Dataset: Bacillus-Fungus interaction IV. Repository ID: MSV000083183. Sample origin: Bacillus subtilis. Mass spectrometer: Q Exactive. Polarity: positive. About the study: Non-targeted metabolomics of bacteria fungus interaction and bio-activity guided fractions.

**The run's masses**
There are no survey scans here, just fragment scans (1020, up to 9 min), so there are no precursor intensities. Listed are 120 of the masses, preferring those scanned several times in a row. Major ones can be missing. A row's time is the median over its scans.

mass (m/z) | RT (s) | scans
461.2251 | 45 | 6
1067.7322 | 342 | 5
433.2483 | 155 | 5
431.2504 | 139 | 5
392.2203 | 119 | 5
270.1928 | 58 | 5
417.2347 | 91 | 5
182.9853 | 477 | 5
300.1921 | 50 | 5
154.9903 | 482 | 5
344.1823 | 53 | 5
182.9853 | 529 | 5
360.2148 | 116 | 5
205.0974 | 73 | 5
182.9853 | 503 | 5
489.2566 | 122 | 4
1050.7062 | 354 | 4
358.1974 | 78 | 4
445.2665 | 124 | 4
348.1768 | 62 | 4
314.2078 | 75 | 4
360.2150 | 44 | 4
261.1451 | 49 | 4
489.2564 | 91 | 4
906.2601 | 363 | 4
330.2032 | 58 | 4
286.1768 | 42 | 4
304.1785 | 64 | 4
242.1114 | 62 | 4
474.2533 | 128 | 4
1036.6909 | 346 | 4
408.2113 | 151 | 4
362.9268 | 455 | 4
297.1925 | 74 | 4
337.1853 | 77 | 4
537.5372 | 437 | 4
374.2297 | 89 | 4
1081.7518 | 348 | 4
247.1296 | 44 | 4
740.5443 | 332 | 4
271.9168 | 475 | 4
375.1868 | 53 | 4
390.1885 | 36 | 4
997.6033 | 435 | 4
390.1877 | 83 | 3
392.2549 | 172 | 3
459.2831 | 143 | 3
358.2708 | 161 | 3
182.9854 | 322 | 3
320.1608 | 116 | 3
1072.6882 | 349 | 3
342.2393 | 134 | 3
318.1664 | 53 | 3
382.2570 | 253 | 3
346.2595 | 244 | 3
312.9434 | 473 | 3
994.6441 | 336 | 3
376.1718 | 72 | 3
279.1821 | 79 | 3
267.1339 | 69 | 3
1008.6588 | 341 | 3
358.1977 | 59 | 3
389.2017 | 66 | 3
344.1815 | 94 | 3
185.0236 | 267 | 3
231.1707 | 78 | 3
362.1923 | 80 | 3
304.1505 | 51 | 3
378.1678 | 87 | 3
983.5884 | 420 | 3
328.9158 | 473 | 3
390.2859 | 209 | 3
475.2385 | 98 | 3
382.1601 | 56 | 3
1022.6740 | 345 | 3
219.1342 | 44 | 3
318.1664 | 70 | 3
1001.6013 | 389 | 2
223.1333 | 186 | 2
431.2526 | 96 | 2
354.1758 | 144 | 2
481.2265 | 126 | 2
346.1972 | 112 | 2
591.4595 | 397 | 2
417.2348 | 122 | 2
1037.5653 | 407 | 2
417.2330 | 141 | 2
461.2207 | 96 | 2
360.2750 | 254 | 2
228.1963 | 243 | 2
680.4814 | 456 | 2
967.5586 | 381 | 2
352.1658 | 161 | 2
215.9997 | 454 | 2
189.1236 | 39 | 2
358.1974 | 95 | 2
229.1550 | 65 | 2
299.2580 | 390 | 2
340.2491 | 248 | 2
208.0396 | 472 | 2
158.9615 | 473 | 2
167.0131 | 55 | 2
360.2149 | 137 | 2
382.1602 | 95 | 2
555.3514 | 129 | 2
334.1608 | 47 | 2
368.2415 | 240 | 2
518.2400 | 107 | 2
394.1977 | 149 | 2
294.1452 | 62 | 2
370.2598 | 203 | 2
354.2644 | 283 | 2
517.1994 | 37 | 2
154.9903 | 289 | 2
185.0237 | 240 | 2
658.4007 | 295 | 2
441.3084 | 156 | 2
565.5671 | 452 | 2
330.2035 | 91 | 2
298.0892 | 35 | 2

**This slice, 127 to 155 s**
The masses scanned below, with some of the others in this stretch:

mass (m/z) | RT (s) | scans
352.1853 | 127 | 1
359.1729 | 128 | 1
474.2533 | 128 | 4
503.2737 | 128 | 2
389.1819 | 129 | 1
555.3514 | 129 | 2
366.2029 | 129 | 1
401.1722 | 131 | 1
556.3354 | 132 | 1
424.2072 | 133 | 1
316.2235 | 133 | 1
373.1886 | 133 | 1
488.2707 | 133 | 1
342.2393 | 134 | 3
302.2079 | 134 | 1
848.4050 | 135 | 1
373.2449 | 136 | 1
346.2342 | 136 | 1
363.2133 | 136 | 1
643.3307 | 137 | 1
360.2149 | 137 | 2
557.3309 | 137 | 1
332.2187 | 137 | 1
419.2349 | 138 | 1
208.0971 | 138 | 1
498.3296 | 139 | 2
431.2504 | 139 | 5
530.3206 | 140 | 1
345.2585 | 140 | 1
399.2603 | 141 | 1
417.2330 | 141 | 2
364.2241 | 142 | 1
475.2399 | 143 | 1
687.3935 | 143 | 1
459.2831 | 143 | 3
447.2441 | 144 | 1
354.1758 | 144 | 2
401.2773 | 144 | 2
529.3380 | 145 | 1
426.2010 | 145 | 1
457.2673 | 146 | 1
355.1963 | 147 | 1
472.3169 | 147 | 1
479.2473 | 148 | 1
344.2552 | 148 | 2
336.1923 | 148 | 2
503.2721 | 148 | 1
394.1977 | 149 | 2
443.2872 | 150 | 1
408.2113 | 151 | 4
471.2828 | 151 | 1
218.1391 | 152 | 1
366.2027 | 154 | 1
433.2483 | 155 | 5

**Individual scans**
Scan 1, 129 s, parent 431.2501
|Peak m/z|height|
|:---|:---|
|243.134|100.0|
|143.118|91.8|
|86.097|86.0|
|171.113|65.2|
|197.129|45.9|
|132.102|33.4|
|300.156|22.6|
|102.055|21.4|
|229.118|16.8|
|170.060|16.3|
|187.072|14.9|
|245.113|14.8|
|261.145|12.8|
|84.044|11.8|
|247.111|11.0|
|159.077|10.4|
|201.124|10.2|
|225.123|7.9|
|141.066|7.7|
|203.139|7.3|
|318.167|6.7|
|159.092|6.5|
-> Ion C19H35N4O7+, likely [M+H]+ of C19H34N4O7; structure open. Estimated probability 0.96.
Peaks: 318.167 C13H24N3O6+ | 300.156 C13H22N3O5+ | 261.145 C11H21N2O5+ | 245.113 C10H17N2O5+ | 243.134 C11H19N2O4+ | 229.118 C10H17N2O4+ | 225.123 C11H17N2O3+ | 203.139 C9H19N2O3+ | 201.124 C9H17N2O3+ | 197.129 C10H17N2O2+ | 187.072 C7H11N2O4+ | 171.113 C8H15N2O2+ | 170.060 C11H8NO+ | 159.092 C10H11N2+ | 159.077 C6H11N2O3+ | 143.118 C7H15N2O+ | 141.066 C6H9N2O2+ | 132.102 C6H14NO2+ | 102.055 C4H8NO2+ | 86.097 C5H12N+ | 84.044 C4H6NO+

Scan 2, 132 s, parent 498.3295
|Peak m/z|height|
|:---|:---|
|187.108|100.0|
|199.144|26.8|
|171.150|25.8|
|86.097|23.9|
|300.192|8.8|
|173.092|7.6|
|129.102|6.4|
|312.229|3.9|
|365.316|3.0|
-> Small ions: 173.092 C7H13N2O3+, 171.150 C9H19N2O+, 129.102 C6H13N2O+, 86.097 C5H12N+. Often a marker: 86.097 (leucine or isoleucine immonium); isomers are possible. Formula candidates: C24H44N5O6+ 0.17.

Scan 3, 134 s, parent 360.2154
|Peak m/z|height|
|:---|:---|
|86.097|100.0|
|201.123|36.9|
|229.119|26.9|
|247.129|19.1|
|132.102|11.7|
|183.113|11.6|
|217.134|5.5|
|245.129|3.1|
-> Ion C16H30N3O6+, likely [M+H]+ of C16H29N3O6; structure open. Estimated probability 1.00.
Candidates for C16H29N3O6 [M+H]+, with the chance of each: Ile-Asp-Ile, CCC(C)C(N)C(=O)NC(CC(=O)O)C(=O)NC(C(=O)O)C(C)CC, p=0.13 | Leu-Asp-Ile, CCC(C)C(NC(=O)C(CC(=O)O)NC(=O)C(N)CC(C)C)C(=O)O, p=0.08 | Ile-Asp-Leu, CCC(C)C(N)C(=O)NC(CC(=O)O)C(=O)NC(CC(C)C)C(=O)O, p=0.06 | Leu-Asp-Leu, CC(C)CC(N)C(=O)NC(CC(=O)O)C(=O)NC(CC(C)C)C(=O)O, p=0.06 | something else, p=0.67
Peaks: 247.129 C10H19N2O5+ | 229.119 C10H17N2O4+ | 217.134 C13H17N2O+ | 201.123 C9H17N2O3+ | 183.113 C9H15N2O2+ | 132.102 C6H14NO2+ | 86.097 C5H12N+

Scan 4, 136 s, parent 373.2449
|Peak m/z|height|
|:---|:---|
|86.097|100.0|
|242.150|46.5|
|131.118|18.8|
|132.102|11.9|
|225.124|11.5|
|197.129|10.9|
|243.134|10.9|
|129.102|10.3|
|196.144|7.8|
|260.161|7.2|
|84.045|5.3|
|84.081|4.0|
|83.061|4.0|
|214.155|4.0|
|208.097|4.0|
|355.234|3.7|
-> Tentatively Gln-Leu-Ile, CCC(C)C(NC(=O)C(CC(C)C)NC(=O)C(N)CCC(N)=O)C(=O)O or a related isomer (C17H32N4O5, [M+H]+). Estimated probability 0.51. Likely class: Carboxylic acids and derivatives.
Peaks: 260.161 C11H22N3O4+ | 243.134 C11H19N2O4+ | 242.150 C11H20N3O3+ | 225.124 C11H17N2O3+ | 214.155 C10H20N3O2+ | 197.129 C10H17N2O2+ | 196.144 C10H18N3O+ | 132.102 C6H14NO2+ | 131.118 C6H15N2O+ | 129.102 C6H13N2O+ | 86.097 C5H12N+ | 84.081 C5H10N+ | 84.045 C4H6NO+ | 83.061 C4H7N2+

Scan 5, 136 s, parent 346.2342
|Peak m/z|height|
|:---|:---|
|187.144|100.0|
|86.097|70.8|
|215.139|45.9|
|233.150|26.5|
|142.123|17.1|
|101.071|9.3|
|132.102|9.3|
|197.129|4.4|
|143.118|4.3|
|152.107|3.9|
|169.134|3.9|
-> Ion C16H32N3O5+, likely [M+H]+ of C16H31N3O5; structure open. Estimated probability 0.98. Likely class: Polypeptides.
Candidates for C16H31N3O5 [M+H]+, with the chance of each: Thr-Ile-Ile, CCC(C)C(NC(=O)C(NC(=O)C(N)C(C)O)C(C)CC)C(=O)O, p=0.13 | Thr-Ile-Leu, CCC(C)C(NC(=O)C(N)C(C)O)C(=O)NC(CC(C)C)C(=O)O, p=0.07 | Thr-Leu-Ile, CCC(C)C(NC(=O)C(CC(C)C)NC(=O)C(N)C(C)O)C(=O)O, p=0.05 | something else, p=0.75
Peaks: 233.150 C10H21N2O4+ | 215.139 C10H19N2O3+ | 197.129 C10H17N2O2+ | 187.144 C9H19N2O2+ | 143.118 C7H15N2O+ | 142.123 C8H16NO+ | 132.102 C6H14NO2+ | 101.071 C4H9N2O+ | 86.097 C5H12N+

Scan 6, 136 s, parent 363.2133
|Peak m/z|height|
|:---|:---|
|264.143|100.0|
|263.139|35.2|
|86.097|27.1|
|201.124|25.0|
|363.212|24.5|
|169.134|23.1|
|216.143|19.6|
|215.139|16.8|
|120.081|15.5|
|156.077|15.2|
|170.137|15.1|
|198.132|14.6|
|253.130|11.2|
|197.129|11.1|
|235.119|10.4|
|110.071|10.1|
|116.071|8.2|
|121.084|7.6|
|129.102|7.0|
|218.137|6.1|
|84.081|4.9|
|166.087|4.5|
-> Small ions: 169.134 C9H17N2O+, 156.077 C6H10N3O2+, 129.102 C6H13N2O+, 120.081 C8H10N+, 116.071 C5H10NO2+, 110.071 C5H8N3+, 86.097 C5H12N+. Often a marker: 120.081 (phenylalanine immonium), 86.097 (leucine or isoleucine immonium); isomers are possible.

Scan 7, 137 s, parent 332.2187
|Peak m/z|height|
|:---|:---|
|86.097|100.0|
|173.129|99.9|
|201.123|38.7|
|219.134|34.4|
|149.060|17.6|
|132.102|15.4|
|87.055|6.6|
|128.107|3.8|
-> Ion C15H30N3O5+, likely [M+H]+ of C15H29N3O5; structure open. Estimated probability 0.98.
Candidates for C15H29N3O5 [M+H]+, with the chance of each: Ile-Ser-Ile, CCC(C)C(N)C(=O)NC(CO)C(=O)NC(C(=O)O)C(C)CC, p=0.11 | Leu-Ser-Leu, CC(C)CC(N)C(=O)NC(CO)C(=O)NC(CC(C)C)C(=O)O, p=0.06 | Ile-Ser-Leu, CCC(C)C(N)C(=O)NC(CO)C(=O)NC(CC(C)C)C(=O)O, p=0.04 | Leu-Ser-Ile, CCC(C)C(NC(=O)C(CO)NC(=O)C(N)CC(C)C)C(=O)O, p=0.04 | something else, p=0.75
Peaks: 219.134 C9H19N2O4+ | 201.123 C9H17N2O3+ | 173.129 C8H17N2O2+ | 149.060 C9H9O2+ | 132.102 C6H14NO2+ | 87.055 C3H7N2O+ | 86.097 C5H12N+

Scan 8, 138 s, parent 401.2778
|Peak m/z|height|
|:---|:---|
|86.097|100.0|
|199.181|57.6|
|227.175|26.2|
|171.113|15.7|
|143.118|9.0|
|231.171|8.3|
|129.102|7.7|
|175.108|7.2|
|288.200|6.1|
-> Ion C19H37N4O5+, likely [M+H]+ of C19H36N4O5; structure open. Estimated probability 0.99.
Peaks: 231.171 C11H23N2O3+ | 227.175 C12H23N2O2+ | 199.181 C11H23N2O+ | 175.108 C7H15N2O3+ | 171.113 C8H15N2O2+ | 143.118 C7H15N2O+ | 129.102 C6H13N2O+ | 86.097 C5H12N+

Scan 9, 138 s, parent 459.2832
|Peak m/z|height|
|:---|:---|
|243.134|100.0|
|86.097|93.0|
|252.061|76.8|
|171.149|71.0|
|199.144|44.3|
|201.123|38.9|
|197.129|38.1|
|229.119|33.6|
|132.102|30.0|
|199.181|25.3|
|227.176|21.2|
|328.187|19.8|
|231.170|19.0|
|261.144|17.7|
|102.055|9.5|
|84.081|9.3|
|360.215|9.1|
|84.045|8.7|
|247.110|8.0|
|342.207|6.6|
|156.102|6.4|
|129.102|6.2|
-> Ion C21H39N4O7+, likely [M+H]+ of C21H38N4O7; structure open. Estimated probability 0.94.
Peaks: 328.187 C15H26N3O5+ | 261.144 C11H21N2O5+ | 252.061 C10H10N3O5+ | 243.134 C11H19N2O4+ | 231.170 C11H23N2O3+ | 229.119 C10H17N2O4+ | 227.176 C12H23N2O2+ | 201.123 C9H17N2O3+ | 199.181 C11H23N2O+ | 199.144 C10H19N2O2+ | 197.129 C10H17N2O2+ | 171.149 C9H19N2O+ | 156.102 C8H14NO2+ | 132.102 C6H14NO2+ | 129.102 C6H13N2O+ | 102.055 C4H8NO2+ | 86.097 C5H12N+ | 84.081 C5H10N+ | 84.045 C4H6NO+

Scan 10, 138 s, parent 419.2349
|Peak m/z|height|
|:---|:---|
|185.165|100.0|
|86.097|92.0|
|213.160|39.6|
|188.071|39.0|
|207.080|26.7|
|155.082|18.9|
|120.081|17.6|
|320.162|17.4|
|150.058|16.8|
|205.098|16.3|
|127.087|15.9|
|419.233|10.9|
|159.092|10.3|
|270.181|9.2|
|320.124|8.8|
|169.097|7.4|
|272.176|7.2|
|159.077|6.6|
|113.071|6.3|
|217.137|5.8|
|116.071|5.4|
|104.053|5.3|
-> Ion C18H35N4O5S+, likely [M+H]+ of C18H34N4O5S; structure open. Estimated probability 0.85.
Peaks: 419.233 C18H35N4O5S+ precursor | 272.176 C16H22N3O+ | 270.181 C13H24N3O3+ | 217.137 C10H21N2OS+ | 213.160 C11H21N2O2+ | 205.098 C11H13N2O2+ | 188.071 C11H10NO2+ | 185.165 C10H21N2O+ | 169.097 C8H13N2O2+ | 159.092 C10H11N2+ | 159.077 C6H11N2O3+ | 155.082 C7H11N2O2+ | 150.058 C5H12NO2S+ | 127.087 C6H11N2O+ | 120.081 C8H10N+ | 116.071 C5H10NO2+ | 113.071 C5H9N2O+ | 104.053 C4H10NS+ | 86.097 C5H12N+

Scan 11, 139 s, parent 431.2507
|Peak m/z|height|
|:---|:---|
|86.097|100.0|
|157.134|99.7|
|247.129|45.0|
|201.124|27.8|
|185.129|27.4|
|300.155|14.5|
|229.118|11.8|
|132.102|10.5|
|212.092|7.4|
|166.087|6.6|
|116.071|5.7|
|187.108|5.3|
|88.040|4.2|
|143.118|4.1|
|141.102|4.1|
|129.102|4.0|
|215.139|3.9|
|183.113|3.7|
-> Ion C19H35N4O7+, likely [M+H]+ of C19H34N4O7; structure open. Estimated probability 0.99.
Peaks: 300.155 C13H22N3O5+ | 247.129 C10H19N2O5+ | 229.118 C10H17N2O4+ | 212.092 C10H14NO4+ | 201.124 C9H17N2O3+ | 187.108 C8H15N2O3+ | 185.129 C9H17N2O2+ | 166.087 C9H12NO2+ | 157.134 C8H17N2O+ | 143.118 C7H15N2O+ | 141.102 C7H13N2O+ | 132.102 C6H14NO2+ | 116.071 C5H10NO2+ | 88.040 C3H6NO2+ | 86.097 C5H12N+

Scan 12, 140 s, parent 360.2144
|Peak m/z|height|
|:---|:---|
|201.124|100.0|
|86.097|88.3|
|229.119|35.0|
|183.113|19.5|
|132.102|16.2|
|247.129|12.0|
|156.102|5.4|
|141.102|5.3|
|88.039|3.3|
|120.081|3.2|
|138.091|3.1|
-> Ion C16H30N3O6+, likely [M+H]+ of C16H29N3O6; structure open. Estimated probability 0.98.
Candidates for C16H29N3O6 [M+H]+, with the chance of each: Ile-Asp-Ile, CCC(C)C(N)C(=O)NC(CC(=O)O)C(=O)NC(C(=O)O)C(C)CC, p=0.13 | Leu-Asp-Ile, CCC(C)C(NC(=O)C(CC(=O)O)NC(=O)C(N)CC(C)C)C(=O)O, p=0.08 | Ile-Asp-Leu, CCC(C)C(N)C(=O)NC(CC(=O)O)C(=O)NC(CC(C)C)C(=O)O, p=0.06 | Leu-Asp-Leu, CC(C)CC(N)C(=O)NC(CC(=O)O)C(=O)NC(CC(C)C)C(=O)O, p=0.06 | something else, p=0.67
Peaks: 247.129 C10H19N2O5+ | 229.119 C10H17N2O4+ | 201.124 C9H17N2O3+ | 183.113 C9H15N2O2+ | 156.102 C8H14NO2+ | 141.102 C7H13N2O+ | 132.102 C6H14NO2+ | 86.097 C5H12N+

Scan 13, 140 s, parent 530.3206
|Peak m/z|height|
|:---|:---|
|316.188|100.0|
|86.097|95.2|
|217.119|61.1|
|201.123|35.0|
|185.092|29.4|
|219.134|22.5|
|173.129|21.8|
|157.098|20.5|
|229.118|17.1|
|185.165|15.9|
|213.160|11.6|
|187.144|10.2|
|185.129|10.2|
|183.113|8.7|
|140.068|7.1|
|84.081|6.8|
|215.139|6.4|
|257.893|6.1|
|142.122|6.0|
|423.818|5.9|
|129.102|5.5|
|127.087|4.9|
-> Tentatively CCC(C)C(N)C(=O)NC(C(=O)N1CCCC1C(=O)NC(CO)C(=O)NC(CC(C)C)C(=O)O)C(C)O or a related isomer (C24H43N5O8, [M+H]+). Estimated probability 0.50.
Peaks: 316.188 C14H26N3O5+ | 229.118 C10H17N2O4+ | 219.134 C9H19N2O4+ | 217.119 C9H17N2O4+ | 215.139 C10H19N2O3+ | 213.160 C11H21N2O2+ | 201.123 C9H17N2O3+ | 187.144 C9H19N2O2+ | 185.165 C10H21N2O+ | 185.129 C9H17N2O2+ | 185.092 C8H13N2O3+ | 183.113 C9H15N2O2+ | 173.129 C8H17N2O2+ | 157.098 C7H13N2O2+ | 142.122 C8H16NO+ | 129.102 C6H13N2O+ | 127.087 C6H11N2O+ | 86.097 C5H12N+ | 84.081 C5H10N+

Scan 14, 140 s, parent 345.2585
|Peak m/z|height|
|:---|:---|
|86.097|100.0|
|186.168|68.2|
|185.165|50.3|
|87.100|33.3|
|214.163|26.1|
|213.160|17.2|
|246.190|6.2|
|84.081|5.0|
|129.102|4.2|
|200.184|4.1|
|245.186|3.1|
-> Ion C17H34N3O4+, likely [M+H]+ of C17H33N3O4; structure open. What was isolated is the M+1 isotope of that ion. Estimated probability 0.70.

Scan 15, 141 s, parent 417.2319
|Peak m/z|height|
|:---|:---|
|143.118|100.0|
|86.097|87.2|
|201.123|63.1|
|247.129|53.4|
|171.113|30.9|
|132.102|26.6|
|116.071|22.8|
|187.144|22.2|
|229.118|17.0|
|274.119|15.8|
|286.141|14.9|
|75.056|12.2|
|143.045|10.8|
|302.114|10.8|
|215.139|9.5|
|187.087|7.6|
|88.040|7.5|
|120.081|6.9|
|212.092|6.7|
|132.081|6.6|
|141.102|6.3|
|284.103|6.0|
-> Small ions: 171.113 C8H15N2O2+, 143.118 C7H15N2O+, 143.045 C5H7N2O3+, 141.102 C7H13N2O+, 132.102 C6H14NO2+, 132.081 C9H10N+, 120.081 C8H10N+, 116.071 C5H10NO2+, 88.040 C3H6NO2+, 86.097 C5H12N+, 75.056 C2H7N2O+. Often a marker: 86.097 (leucine or isoleucine immonium); isomers are possible.

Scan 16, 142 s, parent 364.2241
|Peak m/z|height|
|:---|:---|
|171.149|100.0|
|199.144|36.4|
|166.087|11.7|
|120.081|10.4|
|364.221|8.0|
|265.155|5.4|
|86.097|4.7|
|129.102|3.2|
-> Likely Val-Val-Phe, CC(C)C(N)C(=O)NC(C(=O)NC(Cc1ccccc1)C(=O)O)C(C)C or a close isomer (C19H29N3O4, [M+H]+). Estimated probability 0.75.
Peaks: 364.221 C19H30N3O4+ precursor | 265.155 C14H21N2O3+ loss of C5H9NO | 199.144 C10H19N2O2+ | 171.149 C9H19N2O+ | 166.087 C9H12NO2+ | 120.081 C8H10N+ | 86.097 C5H12N+

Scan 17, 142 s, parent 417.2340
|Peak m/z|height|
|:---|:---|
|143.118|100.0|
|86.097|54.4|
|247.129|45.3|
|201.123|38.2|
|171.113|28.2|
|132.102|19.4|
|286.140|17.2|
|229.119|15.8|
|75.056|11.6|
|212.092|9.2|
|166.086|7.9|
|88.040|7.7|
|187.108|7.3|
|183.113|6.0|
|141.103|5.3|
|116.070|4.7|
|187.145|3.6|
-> Ion C18H33N4O7+, likely [M+H]+ of C18H32N4O7; structure open. Estimated probability 1.00.
Peaks: 286.140 C12H20N3O5+ | 247.129 C10H19N2O5+ | 229.119 C10H17N2O4+ | 212.092 C10H14NO4+ | 201.123 C9H17N2O3+ | 187.108 C8H15N2O3+ | 183.113 C9H15N2O2+ | 171.113 C8H15N2O2+ | 166.086 C9H12NO2+ | 143.118 C7H15N2O+ | 141.103 C7H13N2O+ | 132.102 C6H14NO2+ | 116.070 C5H10NO2+ | 88.040 C3H6NO2+ | 86.097 C5H12N+ | 75.056 C2H7N2O+

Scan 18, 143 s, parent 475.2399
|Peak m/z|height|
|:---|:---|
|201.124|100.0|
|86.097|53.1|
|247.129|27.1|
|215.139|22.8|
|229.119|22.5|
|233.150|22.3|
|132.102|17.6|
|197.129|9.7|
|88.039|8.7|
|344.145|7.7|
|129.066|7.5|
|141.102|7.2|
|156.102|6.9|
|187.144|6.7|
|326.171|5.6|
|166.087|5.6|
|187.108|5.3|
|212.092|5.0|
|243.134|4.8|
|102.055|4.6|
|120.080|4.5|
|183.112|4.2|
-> Ion C20H35N4O9+, likely [M+H]+ of C20H34N4O9; structure open. Estimated probability 0.99. Likely class: Polypeptides.
Peaks: 344.145 C14H22N3O7+ | 326.171 C15H24N3O5+ | 247.129 C10H19N2O5+ | 243.134 C11H19N2O4+ | 233.150 C10H21N2O4+ | 229.119 C10H17N2O4+ | 215.139 C10H19N2O3+ | 212.092 C10H14NO4+ | 201.124 C9H17N2O3+ | 197.129 C10H17N2O2+ | 187.144 C9H19N2O2+ | 187.108 C8H15N2O3+ | 183.112 C9H15N2O2+ | 166.087 C9H12NO2+ | 156.102 C8H14NO2+ | 141.102 C7H13N2O+ | 132.102 C6H14NO2+ | 129.066 C5H9N2O2+ | 120.080 C8H10N+ | 102.055 C4H8NO2+ | 88.039 C3H6NO2+ | 86.097 C5H12N+

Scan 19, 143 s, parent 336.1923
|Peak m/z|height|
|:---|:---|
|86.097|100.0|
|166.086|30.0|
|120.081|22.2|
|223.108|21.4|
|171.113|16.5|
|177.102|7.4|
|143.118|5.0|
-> Tentatively Ile-Gly-Phe, CCC(C)C(N)C(=O)NCC(=O)NC(Cc1ccccc1)C(=O)O or a related isomer (C17H25N3O4, [M+H]+). Estimated probability 0.60. Likely class: Polypeptides.
Peaks: 223.108 C11H15N2O3+ | 177.102 C10H13N2O+ | 171.113 C8H15N2O2+ | 166.086 C9H12NO2+ | 143.118 C7H15N2O+ | 120.081 C8H10N+ | 86.097 C5H12N+

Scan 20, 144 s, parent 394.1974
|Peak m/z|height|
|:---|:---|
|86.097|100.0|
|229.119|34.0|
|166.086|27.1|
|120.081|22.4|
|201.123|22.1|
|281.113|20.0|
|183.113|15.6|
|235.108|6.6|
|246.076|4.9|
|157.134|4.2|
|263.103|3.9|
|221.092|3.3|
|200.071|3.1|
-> Ion C19H28N3O6+, likely [M+H]+ of C19H27N3O6; structure open. Estimated probability 1.00.
Peaks: 281.113 C13H17N2O5+ | 246.076 C13H12NO4+ | 235.108 C12H15N2O3+ | 229.119 C10H17N2O4+ | 201.123 C9H17N2O3+ | 183.113 C9H15N2O2+ | 166.086 C9H12NO2+ | 157.134 C8H17N2O+ | 120.081 C8H10N+ | 86.097 C5H12N+

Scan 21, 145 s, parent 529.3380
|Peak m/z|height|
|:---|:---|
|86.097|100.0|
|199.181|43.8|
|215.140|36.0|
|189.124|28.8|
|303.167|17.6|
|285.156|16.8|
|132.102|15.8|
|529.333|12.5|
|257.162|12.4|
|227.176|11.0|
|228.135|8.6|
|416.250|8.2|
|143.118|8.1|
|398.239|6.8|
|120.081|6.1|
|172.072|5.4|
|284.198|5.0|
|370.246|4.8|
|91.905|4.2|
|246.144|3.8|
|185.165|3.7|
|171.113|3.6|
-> Ion C24H45N6O7+, likely [M+H]+ of C24H44N6O7; structure open. Estimated probability 0.73.
Peaks: 529.333 C24H45N6O7+ precursor | 416.250 C18H34N5O6+ | 398.239 C18H32N5O5+ | 370.246 C17H32N5O4+ | 303.167 C12H23N4O5+ | 285.156 C12H21N4O4+ | 284.198 C14H26N3O3+ | 257.162 C11H21N4O3+ | 227.176 C12H23N2O2+ | 215.140 C10H19N2O3+ | 199.181 C11H23N2O+ | 189.124 C8H17N2O3+ | 172.072 C6H10N3O3+ | 143.118 C7H15N2O+ | 132.102 C6H14NO2+ | 120.081 C8H10N+ | 86.097 C5H12N+

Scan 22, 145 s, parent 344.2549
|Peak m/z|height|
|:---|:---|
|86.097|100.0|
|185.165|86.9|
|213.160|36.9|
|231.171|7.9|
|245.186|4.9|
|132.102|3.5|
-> Tentatively Val-Leu-Ile, CCC(C)C(NC(=O)C(CC(C)C)NC(=O)C(N)C(C)C)C(=O)O or a related isomer (C17H33N3O4, [M+H]+). Estimated probability 0.51.
Peaks: 245.186 C12H25N2O3+ loss of C5H9NO | 231.171 C11H23N2O3+ | 213.160 C11H21N2O2+ | 185.165 C10H21N2O+ | 86.097 C5H12N+

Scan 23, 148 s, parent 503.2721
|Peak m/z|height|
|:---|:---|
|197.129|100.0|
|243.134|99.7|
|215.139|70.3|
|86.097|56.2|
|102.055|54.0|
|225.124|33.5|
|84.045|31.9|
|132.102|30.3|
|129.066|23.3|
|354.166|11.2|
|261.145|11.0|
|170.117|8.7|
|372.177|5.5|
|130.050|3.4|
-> Tentatively CC(C)CC(N)C(=O)NC(CCC(=O)O)C(=O)NC(CCC(=O)O)C(=O)NC(CC(C)C)C(=O)O or a related isomer (C22H38N4O9, [M+H]+). Estimated probability 0.52. Likely class: Polypeptides.
Candidates for C22H38N4O9 [M+H]+, with the chance of each: CC(C)CC(N)C(=O)NC(CCC(=O)O)C(=O)NC(CCC(=O)O)C(=O)NC(CC(C)C)C(=O)O, p=0.34 | something else, p=0.66
Peaks: 372.177 C16H26N3O7+ | 354.166 C16H24N3O6+ | 261.145 C11H21N2O5+ | 243.134 C11H19N2O4+ | 225.124 C11H17N2O3+ | 215.139 C10H19N2O3+ | 197.129 C10H17N2O2+ | 170.117 C9H16NO2+ | 132.102 C6H14NO2+ | 129.066 C5H9N2O2+ | 102.055 C4H8NO2+ | 86.097 C5H12N+ | 84.045 C4H6NO+

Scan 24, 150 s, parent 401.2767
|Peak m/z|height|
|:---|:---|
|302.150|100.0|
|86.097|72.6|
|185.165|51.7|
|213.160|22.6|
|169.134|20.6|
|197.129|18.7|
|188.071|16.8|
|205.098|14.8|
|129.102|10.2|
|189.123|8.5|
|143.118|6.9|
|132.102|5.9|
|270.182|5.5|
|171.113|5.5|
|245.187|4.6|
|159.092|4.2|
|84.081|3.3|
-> Ion C19H37N4O5+, likely [M+H]+ of C19H36N4O5; structure open. Estimated probability 0.94. Likely class: Polypeptides.
Peaks: 270.182 C13H24N3O3+ | 245.187 C12H25N2O3+ | 213.160 C11H21N2O2+ | 205.098 C11H13N2O2+ | 197.129 C10H17N2O2+ | 189.123 C8H17N2O3+ | 188.071 C11H10NO2+ | 185.165 C10H21N2O+ | 171.113 C8H15N2O2+ | 169.134 C9H17N2O+ | 159.092 C10H11N2+ | 143.118 C7H15N2O+ | 132.102 C6H14NO2+ | 129.102 C6H13N2O+ | 86.097 C5H12N+

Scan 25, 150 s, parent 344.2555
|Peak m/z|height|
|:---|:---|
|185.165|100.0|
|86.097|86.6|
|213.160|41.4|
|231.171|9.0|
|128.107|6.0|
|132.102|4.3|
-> Tentatively Val-Leu-Ile, CCC(C)C(NC(=O)C(CC(C)C)NC(=O)C(N)C(C)C)C(=O)O or a related isomer (C17H33N3O4, [M+H]+). Estimated probability 0.51. Likely class: Polypeptides.
Peaks: 231.171 C11H23N2O3+ | 213.160 C11H21N2O2+ | 185.165 C10H21N2O+ | 132.102 C6H14NO2+ | 128.107 C7H14NO+ | 86.097 C5H12N+

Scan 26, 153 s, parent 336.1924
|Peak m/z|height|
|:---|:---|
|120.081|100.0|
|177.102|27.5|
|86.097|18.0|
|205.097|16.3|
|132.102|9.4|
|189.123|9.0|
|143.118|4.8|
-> Ion C17H26N3O4+, likely [M+H]+ of C17H25N3O4; structure open. Estimated probability 0.99.
Candidates for C17H25N3O4 [M+H]+, with the chance of each: Gly-Phe-Leu, CC(C)CC(NC(=O)C(Cc1ccccc1)NC(=O)CN)C(=O)O, p=0.20 | Gly-Phe-Ile, CCC(C)C(NC(=O)C(Cc1ccccc1)NC(=O)CN)C(=O)O, p=0.06 | Phe-Gly-Leu, CC(C)CC(NC(=O)CNC(=O)C(N)Cc1ccccc1)C(=O)O, p=0.03 | something else, p=0.71
Peaks: 205.097 C11H13N2O2+ | 189.123 C8H17N2O3+ | 177.102 C10H13N2O+ | 143.118 C7H15N2O+ | 132.102 C6H14NO2+ | 120.081 C8H10N+ | 86.097 C5H12N+

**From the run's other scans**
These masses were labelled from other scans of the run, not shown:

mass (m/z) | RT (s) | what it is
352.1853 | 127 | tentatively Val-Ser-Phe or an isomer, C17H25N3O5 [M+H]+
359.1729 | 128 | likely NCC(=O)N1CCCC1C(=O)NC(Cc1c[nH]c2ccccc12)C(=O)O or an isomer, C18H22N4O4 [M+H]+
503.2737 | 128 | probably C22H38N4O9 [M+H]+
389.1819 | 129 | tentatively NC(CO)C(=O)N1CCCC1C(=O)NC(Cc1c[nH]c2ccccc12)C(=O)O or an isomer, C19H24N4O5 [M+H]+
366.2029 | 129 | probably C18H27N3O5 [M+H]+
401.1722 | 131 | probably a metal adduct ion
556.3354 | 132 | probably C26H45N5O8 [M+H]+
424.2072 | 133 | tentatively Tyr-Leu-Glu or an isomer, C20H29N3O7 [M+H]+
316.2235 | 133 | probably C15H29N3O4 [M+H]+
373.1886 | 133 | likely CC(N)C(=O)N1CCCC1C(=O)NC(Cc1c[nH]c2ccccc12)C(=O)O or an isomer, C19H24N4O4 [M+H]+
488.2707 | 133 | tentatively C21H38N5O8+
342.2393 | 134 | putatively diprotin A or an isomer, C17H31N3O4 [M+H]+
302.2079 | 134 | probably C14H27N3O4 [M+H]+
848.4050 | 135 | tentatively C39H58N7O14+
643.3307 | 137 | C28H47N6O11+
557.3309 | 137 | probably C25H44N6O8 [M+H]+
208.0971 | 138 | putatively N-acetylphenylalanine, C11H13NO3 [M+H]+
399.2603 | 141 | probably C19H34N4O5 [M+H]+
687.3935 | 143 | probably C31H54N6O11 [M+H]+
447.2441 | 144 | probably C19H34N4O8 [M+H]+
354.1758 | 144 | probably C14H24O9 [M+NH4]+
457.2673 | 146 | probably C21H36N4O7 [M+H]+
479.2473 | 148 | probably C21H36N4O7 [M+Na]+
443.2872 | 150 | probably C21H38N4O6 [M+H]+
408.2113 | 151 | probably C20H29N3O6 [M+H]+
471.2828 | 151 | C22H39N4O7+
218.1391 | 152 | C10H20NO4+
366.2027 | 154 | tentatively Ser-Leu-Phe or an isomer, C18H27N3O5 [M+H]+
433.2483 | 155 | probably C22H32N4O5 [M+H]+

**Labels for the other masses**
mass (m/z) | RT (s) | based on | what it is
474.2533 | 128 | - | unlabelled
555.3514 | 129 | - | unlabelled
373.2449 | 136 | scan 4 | tentatively Gln-Leu-Ile or an isomer, C17H32N4O5 [M+H]+
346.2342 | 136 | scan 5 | probably C16H31N3O5 [M+H]+
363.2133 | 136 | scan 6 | unlabelled
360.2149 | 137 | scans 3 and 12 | probably C16H29N3O6 [M+H]+
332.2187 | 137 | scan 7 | probably C15H29N3O5 [M+H]+
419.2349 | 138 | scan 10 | probably C18H34N4O5S [M+H]+
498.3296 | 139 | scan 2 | unlabelled
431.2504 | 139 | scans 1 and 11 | probably C19H34N4O7 [M+H]+
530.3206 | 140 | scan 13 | tentatively CCC(C)C(N)C(=O)NC(C(=O)N1CCCC1C(=O)NC(CO)C(=O)NC(CC(C)C)C(=O)O)C(C)O or an isomer, C24H43N5O8 [M+H]+
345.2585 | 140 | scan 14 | perhaps an isotope peak of C17H34N3O4+
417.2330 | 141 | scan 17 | probably C18H32N4O7 [M+H]+
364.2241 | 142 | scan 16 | likely Val-Val-Phe or an isomer, C19H29N3O4 [M+H]+
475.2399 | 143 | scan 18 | probably C20H34N4O9 [M+H]+
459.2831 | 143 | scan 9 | probably C21H38N4O7 [M+H]+
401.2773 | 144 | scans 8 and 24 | probably C19H36N4O5 [M+H]+
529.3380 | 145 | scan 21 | probably C24H44N6O7 [M+H]+
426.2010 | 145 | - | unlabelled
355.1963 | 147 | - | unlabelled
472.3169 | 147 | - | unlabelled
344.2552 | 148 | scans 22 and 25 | tentatively Val-Leu-Ile or an isomer, C17H33N3O4 [M+H]+
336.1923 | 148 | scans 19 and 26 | tentatively Ile-Gly-Phe or an isomer, C17H25N3O4 [M+H]+
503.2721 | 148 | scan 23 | tentatively CC(C)CC(N)C(=O)NC(CCC(=O)O)C(=O)NC(CCC(=O)O)C(=O)NC(CC(C)C)C(=O)O or an isomer, C22H38N4O9 [M+H]+
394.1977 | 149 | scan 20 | probably C19H27N3O6 [M+H]+